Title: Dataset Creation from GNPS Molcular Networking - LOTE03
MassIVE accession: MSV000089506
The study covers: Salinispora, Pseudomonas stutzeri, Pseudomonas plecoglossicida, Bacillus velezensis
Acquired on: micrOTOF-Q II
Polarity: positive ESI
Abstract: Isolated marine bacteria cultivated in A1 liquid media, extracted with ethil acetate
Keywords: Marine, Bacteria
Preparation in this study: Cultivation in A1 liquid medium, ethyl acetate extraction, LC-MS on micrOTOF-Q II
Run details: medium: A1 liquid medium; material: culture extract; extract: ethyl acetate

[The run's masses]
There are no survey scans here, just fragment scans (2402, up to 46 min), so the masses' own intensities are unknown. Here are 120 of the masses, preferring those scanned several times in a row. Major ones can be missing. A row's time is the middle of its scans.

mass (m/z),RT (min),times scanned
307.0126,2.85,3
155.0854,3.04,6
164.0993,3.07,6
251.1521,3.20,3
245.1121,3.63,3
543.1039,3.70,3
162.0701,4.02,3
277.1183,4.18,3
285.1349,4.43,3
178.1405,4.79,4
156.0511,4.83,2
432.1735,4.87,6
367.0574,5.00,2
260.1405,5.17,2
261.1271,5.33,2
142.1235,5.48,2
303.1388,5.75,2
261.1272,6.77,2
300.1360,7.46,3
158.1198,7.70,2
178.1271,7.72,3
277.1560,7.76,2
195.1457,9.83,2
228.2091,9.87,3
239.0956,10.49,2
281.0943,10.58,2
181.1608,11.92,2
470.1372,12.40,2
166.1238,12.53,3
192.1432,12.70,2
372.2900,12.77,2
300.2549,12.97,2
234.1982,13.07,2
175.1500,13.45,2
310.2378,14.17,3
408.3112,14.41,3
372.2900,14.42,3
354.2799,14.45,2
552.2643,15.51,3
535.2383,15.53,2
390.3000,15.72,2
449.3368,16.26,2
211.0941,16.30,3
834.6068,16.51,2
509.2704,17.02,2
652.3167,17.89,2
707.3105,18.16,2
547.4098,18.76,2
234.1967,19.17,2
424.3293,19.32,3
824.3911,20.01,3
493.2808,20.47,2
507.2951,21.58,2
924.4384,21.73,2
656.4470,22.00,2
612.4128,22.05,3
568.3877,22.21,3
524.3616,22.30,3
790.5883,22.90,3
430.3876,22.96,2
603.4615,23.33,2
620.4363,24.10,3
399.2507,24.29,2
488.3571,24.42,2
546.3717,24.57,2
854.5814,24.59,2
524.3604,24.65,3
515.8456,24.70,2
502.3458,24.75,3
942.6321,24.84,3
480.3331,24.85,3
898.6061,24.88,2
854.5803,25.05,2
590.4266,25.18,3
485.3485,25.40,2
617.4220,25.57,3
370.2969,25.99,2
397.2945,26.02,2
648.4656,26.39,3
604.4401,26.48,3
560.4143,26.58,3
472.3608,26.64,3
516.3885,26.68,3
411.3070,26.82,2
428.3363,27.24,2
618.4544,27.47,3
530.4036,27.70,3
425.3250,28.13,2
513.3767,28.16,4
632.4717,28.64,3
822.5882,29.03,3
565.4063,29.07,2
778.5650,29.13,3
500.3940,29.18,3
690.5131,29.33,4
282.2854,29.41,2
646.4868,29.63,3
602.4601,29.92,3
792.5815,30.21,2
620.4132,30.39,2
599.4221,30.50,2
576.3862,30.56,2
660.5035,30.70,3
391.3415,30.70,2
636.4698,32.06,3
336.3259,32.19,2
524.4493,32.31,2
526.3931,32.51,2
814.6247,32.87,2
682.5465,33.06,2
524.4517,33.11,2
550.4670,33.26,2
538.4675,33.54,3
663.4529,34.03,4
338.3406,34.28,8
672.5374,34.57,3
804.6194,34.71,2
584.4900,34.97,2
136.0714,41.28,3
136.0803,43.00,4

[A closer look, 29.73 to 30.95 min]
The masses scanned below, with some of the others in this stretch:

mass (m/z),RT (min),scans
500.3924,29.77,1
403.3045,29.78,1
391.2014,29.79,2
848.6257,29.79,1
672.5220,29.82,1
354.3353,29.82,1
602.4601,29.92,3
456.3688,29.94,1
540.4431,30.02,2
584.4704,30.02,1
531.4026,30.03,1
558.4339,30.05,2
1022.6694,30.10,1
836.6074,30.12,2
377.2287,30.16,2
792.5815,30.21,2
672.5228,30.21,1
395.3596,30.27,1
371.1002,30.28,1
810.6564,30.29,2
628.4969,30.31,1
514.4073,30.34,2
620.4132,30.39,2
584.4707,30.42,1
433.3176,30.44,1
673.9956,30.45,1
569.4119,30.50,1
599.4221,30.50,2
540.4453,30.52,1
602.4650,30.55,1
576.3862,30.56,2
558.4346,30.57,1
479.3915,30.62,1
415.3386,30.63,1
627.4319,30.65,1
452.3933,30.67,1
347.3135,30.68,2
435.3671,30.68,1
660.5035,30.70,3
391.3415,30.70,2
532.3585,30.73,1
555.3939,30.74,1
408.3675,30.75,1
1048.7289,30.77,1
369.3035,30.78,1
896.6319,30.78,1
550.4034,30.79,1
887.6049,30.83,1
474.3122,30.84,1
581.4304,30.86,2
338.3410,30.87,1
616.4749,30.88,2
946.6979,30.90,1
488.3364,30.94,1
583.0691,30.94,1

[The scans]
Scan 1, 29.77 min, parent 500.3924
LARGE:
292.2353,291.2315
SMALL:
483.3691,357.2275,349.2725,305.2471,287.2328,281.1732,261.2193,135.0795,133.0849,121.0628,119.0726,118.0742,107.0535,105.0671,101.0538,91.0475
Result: Ion formula probably C28H54NO6+. Some main peaks are unassigned, so the spectrum may be mixed.

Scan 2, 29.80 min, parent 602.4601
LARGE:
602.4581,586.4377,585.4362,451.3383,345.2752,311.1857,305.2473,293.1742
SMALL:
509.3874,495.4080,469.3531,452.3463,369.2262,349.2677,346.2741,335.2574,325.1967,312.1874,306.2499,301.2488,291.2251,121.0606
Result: Ion formula probably C33H64NO8+. (p = 0.65).
Peaks:
  602.4581 C33H64NO8+ (precursor)
  585.4362 C33H61O8+ (loss of NH3)
  509.3874 C30H53O6+
  495.4080 C30H55O5+
  469.3531 C27H49O6+
  311.1857 C17H27O5+
  305.2473 C20H33O2+
  293.1742 C17H25O4+

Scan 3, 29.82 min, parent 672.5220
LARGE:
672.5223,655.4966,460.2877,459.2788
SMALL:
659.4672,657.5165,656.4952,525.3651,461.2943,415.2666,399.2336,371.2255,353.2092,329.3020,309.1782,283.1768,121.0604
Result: Neutral losses: NH3 to 655.4966. Candidate ion formulas, none certain: C36H70N3O8+, score 0.10.

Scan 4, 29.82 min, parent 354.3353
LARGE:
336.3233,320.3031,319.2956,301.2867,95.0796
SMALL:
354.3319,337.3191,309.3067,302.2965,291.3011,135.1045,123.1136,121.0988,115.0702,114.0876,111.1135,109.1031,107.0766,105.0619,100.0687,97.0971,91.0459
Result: Ion formula probably C22H44NO2+. The call may need more than this one scan.

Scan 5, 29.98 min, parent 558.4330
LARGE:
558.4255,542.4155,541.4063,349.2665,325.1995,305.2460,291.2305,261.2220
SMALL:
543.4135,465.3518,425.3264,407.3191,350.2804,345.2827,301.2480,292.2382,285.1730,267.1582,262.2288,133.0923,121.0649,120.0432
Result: Neutral losses: NH3 to 541.4063. Candidate ion formulas, none certain: C30H60N3O4S+, score 0.19.

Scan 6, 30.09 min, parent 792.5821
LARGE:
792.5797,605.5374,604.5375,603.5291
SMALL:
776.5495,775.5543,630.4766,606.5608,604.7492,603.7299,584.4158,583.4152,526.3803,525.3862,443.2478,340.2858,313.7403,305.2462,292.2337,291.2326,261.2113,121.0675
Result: Formula only (level 4): ion C42H83NO10P+; adduct uncertain.
Peaks:
  792.5797 C42H83NO10P+ (precursor)
  776.5495 C41H79NO10P+ (loss of CH4)
  775.5543 C42H80O10P+ (loss of NH3)
  606.5608 C35H77NO4P+
  340.2858 C20H38NO3+
  305.2462 C20H33O2+
  291.2326 C19H31O2+

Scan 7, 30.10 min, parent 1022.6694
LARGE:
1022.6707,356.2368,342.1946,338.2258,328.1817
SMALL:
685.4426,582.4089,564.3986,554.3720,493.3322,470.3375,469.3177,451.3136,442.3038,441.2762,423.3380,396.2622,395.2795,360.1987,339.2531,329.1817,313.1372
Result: [M+H]+ of C52H91N7O13; a weak lead is Surfactin B, CC(C)CCCCCCCCC1CC(=O)NC(CCC(=O)O)C(=O)NC(CC(C)C)C(=O)NC(CC(C)C)C(=O)NC(C(C)C)C(=O)NC(CC(=O)O)C(=O)NC(CC(C)C)C(=O)NC(CC(C)C)C(=O)O1 or something close to it. A better scan would help confirm this. (p = 0.51)

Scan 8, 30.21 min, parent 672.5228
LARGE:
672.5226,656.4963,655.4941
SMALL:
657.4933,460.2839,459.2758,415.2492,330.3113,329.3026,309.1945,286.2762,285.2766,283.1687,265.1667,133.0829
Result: Ion formula probably C34H74NO11+. A better scan would help confirm this. (p = 0.83).
Peaks:
  672.5226 C34H74NO11+ (precursor)
  655.4941 C34H71O11+ (loss of NH3)
  459.2758 C20H43O11+
  329.3026 C20H41O3+
  286.2762 C17H36NO2+
  285.2766 C18H37O2+

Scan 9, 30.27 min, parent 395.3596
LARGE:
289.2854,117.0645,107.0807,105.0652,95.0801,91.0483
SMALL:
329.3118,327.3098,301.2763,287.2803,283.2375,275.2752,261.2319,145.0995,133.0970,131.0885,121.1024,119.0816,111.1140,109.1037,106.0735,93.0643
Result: Low-mass fragments fit 121.1024 C9H13+, 117.0645 C4H9N2O2+.

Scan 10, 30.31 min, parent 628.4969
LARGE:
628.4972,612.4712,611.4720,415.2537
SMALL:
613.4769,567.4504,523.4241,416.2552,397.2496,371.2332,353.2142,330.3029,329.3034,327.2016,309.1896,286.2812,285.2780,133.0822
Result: Ion formula probably C32H70NO10+. (p = 0.81).
Peaks:
  628.4972 C32H70NO10+ (precursor)
  612.4712 C31H66NO10+ (loss of CH4)
  611.4720 C32H67O10+ (loss of NH3)
  567.4504 C30H63O9+ (loss of C2H7NO)
  415.2537 C18H39O10+
  330.3029 C19H40NO3+
  329.3034 C20H41O3+
  327.2016 C14H31O8+
  309.1896 C14H29O7+
  285.2780 C18H37O2+

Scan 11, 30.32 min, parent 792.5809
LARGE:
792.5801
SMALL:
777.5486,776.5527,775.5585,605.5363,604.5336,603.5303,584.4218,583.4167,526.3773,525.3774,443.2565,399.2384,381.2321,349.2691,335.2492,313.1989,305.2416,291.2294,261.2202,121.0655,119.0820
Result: The ion is best explained as C42H83NO10P+.
Peaks:
  792.5801 C42H83NO10P+ (precursor)
  776.5527 C41H79NO10P+ (loss of CH4)
  775.5585 C42H80O10P+ (loss of NH3)
  604.5336 C38H70NO4+
  526.3773 C29H52NO7+
  525.3774 C30H53O7+
  399.2384 C21H35O7+
  291.2294 C19H31O2+
  261.2202 C18H29O+
  121.0655 C8H9O+

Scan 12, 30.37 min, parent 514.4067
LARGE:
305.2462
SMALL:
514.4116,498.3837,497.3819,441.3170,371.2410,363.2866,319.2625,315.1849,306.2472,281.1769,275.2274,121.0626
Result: Neutral losses: NH3 to 497.3819. Candidate ion formulas, none certain: C28H56N3O3S+, score 0.16.

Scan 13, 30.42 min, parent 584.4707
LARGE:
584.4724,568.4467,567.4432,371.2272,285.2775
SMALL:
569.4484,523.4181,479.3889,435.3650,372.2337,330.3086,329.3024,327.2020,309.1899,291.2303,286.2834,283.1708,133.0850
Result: Composition C30H66NO9+; not identified further. (p = 0.98).
Peaks:
  584.4724 C30H66NO9+ (precursor)
  567.4432 C30H63O9+ (loss of NH3)
  523.4181 C28H59O8+ (loss of C2H7NO)
  371.2272 C16H35O9+
  327.2020 C14H31O8+
  309.1899 C14H29O7+
  285.2775 C18H37O2+
  133.0850 C6H13O3+

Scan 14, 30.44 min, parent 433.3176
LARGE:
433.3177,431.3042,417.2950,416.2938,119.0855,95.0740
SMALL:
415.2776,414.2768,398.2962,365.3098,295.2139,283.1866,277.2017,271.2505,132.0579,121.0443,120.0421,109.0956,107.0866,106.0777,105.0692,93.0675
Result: Candidate ion formulas, none certain: C24H41N4O3+, score 0.59; C22H42N4NaO3+, score 0.20. Assuming C24H41N4O3+: fragments: 416.2938 C24H38N3O3+, 295.2139 C15H27N4O2+, 277.2017 C15H25N4O+, 271.2505 C14H31N4O+, 119.0855 C9H11+, 107.0866 C8H11+, 105.0692 C8H9+, 93.0675 C2H9N2O2+.

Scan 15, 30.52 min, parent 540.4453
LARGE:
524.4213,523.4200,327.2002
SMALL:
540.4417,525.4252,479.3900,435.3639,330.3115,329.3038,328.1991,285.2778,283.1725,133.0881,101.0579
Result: Ion formula probably C28H62NO8+. (p = 0.78).
Peaks:
  540.4417 C28H62NO8+ (precursor)
  523.4200 C28H59O8+ (loss of NH3)
  479.3900 C26H55O7+ (loss of C2H7NO)
  328.1991 C13H30NO8+
  327.2002 C14H31O8+
  285.2778 C18H37O2+

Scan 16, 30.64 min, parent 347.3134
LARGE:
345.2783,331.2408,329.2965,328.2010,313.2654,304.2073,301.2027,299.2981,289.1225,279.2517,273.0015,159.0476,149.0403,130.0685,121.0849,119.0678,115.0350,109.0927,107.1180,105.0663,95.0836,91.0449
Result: Neutral losses: C5H8 to 279.2517. Low-mass fragments fit 121.0849 C5H13O3+.

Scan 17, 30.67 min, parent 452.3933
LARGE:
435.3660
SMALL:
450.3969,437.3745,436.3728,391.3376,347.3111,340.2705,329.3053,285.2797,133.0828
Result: Ion formula probably C24H54NO6+. A better scan would help confirm this. (p = 0.64).
Peaks:
  435.3660 C24H51O6+ (loss of NH3)
Possible structures for C24H50O6 [M+NH4]+ (probability):
  CCCCCCCCCCCCCCOCCOCCOCCOCCOCCO 0.26
  other 0.74

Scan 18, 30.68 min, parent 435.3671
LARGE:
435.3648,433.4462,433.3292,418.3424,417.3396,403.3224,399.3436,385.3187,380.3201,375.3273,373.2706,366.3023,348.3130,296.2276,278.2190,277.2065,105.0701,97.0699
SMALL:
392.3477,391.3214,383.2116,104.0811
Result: Neutral losses: NH3 to 418.3424, 2 H2O to 399.3436. Low-mass fragments fit 104.0811 C3H10N3O+.

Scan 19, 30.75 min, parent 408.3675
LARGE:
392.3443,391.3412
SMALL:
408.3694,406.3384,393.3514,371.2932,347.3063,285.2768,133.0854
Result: Ion formula probably C22H50NO5+. A better scan would help confirm this. (p = 0.61).
Peaks:
  408.3694 C22H50NO5+ (precursor)
  391.3412 C22H47O5+ (loss of NH3)
Possible structures for C22H46O5 [M+NH4]+ (probability):
  2-[2-[2-(2-tetradecoxyethoxy)ethoxy]ethoxy]ethanol, CCCCCCCCCCCCCCOCCOCCOCCOCCO 0.33
  other 0.67

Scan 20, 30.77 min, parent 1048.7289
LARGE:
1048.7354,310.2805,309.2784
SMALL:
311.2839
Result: Ion formula probably C52H106NO19+. (p = 0.50).
Peaks:
  1048.7354 C52H106NO19+ (precursor)
  309.2784 C20H37O2+
Possible structures for C52H102O19 [M+NH4]+ (probability):
  CCCCCCCCC=CCCCCCCCC(=O)OCCOCCOCCOCCOCCOCCOCCOCCOCCOCCOCCOCCOCCOCCOCCOCCOCCO (in silico) 0.20
  other 0.80

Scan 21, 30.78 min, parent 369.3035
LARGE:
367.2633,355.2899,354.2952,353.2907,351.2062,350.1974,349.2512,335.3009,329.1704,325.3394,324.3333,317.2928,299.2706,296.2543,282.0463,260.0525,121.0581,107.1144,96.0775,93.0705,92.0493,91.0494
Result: Ion formula probably C20H42NaO4+. Another ion of the same compound would help confirm this.

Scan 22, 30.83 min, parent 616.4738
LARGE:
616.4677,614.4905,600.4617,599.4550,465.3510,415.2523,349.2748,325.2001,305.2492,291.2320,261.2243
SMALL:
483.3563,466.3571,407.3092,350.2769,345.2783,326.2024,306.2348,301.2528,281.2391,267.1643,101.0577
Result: No annotation.

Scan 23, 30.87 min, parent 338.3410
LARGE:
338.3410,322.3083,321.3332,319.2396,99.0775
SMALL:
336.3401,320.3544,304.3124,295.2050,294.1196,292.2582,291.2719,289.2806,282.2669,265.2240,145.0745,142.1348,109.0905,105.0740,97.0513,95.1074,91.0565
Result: Ion formula probably C22H44NO+. A better scan would help confirm this.

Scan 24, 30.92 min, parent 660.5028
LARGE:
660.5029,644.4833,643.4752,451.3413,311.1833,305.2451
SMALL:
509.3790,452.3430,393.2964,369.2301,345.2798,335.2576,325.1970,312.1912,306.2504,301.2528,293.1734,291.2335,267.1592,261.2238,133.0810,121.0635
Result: Ion formula probably C36H70NO9+. (p = 0.59).
Peaks:
  660.5029 C36H70NO9+ (precursor)
  643.4752 C36H67O9+ (loss of NH3)
  345.2798 C23H37O2+
  335.2576 C21H35O3+
  325.1970 C25H25+
  305.2451 C20H33O2+
  301.2528 C21H33O+
  293.1734 C17H25O4+
  291.2335 C19H31O2+
  267.1592 C15H23O4+
  261.2238 C18H29O+
  121.0635 C8H9O+

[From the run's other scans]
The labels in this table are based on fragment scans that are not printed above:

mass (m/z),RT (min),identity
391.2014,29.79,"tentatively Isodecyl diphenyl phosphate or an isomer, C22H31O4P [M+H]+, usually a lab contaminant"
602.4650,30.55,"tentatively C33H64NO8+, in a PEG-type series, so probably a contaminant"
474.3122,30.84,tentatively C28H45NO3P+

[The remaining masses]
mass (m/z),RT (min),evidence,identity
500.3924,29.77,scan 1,"tentatively C28H54NO6+ (the spectrum may be mixed), in a PEG-type series, so probably a contaminant"
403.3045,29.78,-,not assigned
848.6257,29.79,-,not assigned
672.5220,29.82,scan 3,not assigned
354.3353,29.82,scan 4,tentatively C22H44NO2+
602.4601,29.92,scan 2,"tentatively C33H64NO8+, in a PEG-type series, so probably a contaminant"
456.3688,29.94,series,"probably an ethoxylated polymer, in a series with steps of C2H4O"
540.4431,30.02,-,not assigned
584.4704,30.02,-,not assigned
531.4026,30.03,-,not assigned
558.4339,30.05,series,"probably an ethoxylated polymer, in a series with steps of C2H4O"
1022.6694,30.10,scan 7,"tentatively Surfactin B or an isomer, C52H91N7O13 [M+H]+"
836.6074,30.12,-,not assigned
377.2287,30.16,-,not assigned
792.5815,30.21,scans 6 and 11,C42H83NO10P+
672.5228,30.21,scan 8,tentatively C34H74NO11+
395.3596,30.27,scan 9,not assigned
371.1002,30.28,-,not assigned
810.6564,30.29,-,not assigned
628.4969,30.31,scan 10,tentatively C32H70NO10+
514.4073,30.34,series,"probably an ethoxylated polymer, in a series with steps of C2H4O"
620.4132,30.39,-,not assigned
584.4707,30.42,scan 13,C30H66NO9+
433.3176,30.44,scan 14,not assigned
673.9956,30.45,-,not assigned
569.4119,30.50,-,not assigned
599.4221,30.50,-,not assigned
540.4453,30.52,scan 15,tentatively C28H62NO8+
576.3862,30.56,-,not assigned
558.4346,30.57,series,"probably an ethoxylated polymer, in a series with steps of C2H4O"
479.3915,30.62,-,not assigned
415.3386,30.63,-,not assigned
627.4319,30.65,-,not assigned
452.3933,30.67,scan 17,tentatively C24H54NO6+
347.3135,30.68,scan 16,not assigned
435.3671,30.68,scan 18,not assigned
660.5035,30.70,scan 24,tentatively C36H70NO9+
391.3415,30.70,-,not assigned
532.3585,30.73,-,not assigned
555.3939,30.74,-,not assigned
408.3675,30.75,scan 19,tentatively C22H50NO5+
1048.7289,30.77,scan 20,tentatively C52H106NO19+
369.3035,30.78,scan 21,tentatively C20H42NaO4+
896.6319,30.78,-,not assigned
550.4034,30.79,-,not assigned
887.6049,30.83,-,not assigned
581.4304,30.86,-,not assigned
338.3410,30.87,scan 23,tentatively C22H44NO+
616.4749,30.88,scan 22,not assigned
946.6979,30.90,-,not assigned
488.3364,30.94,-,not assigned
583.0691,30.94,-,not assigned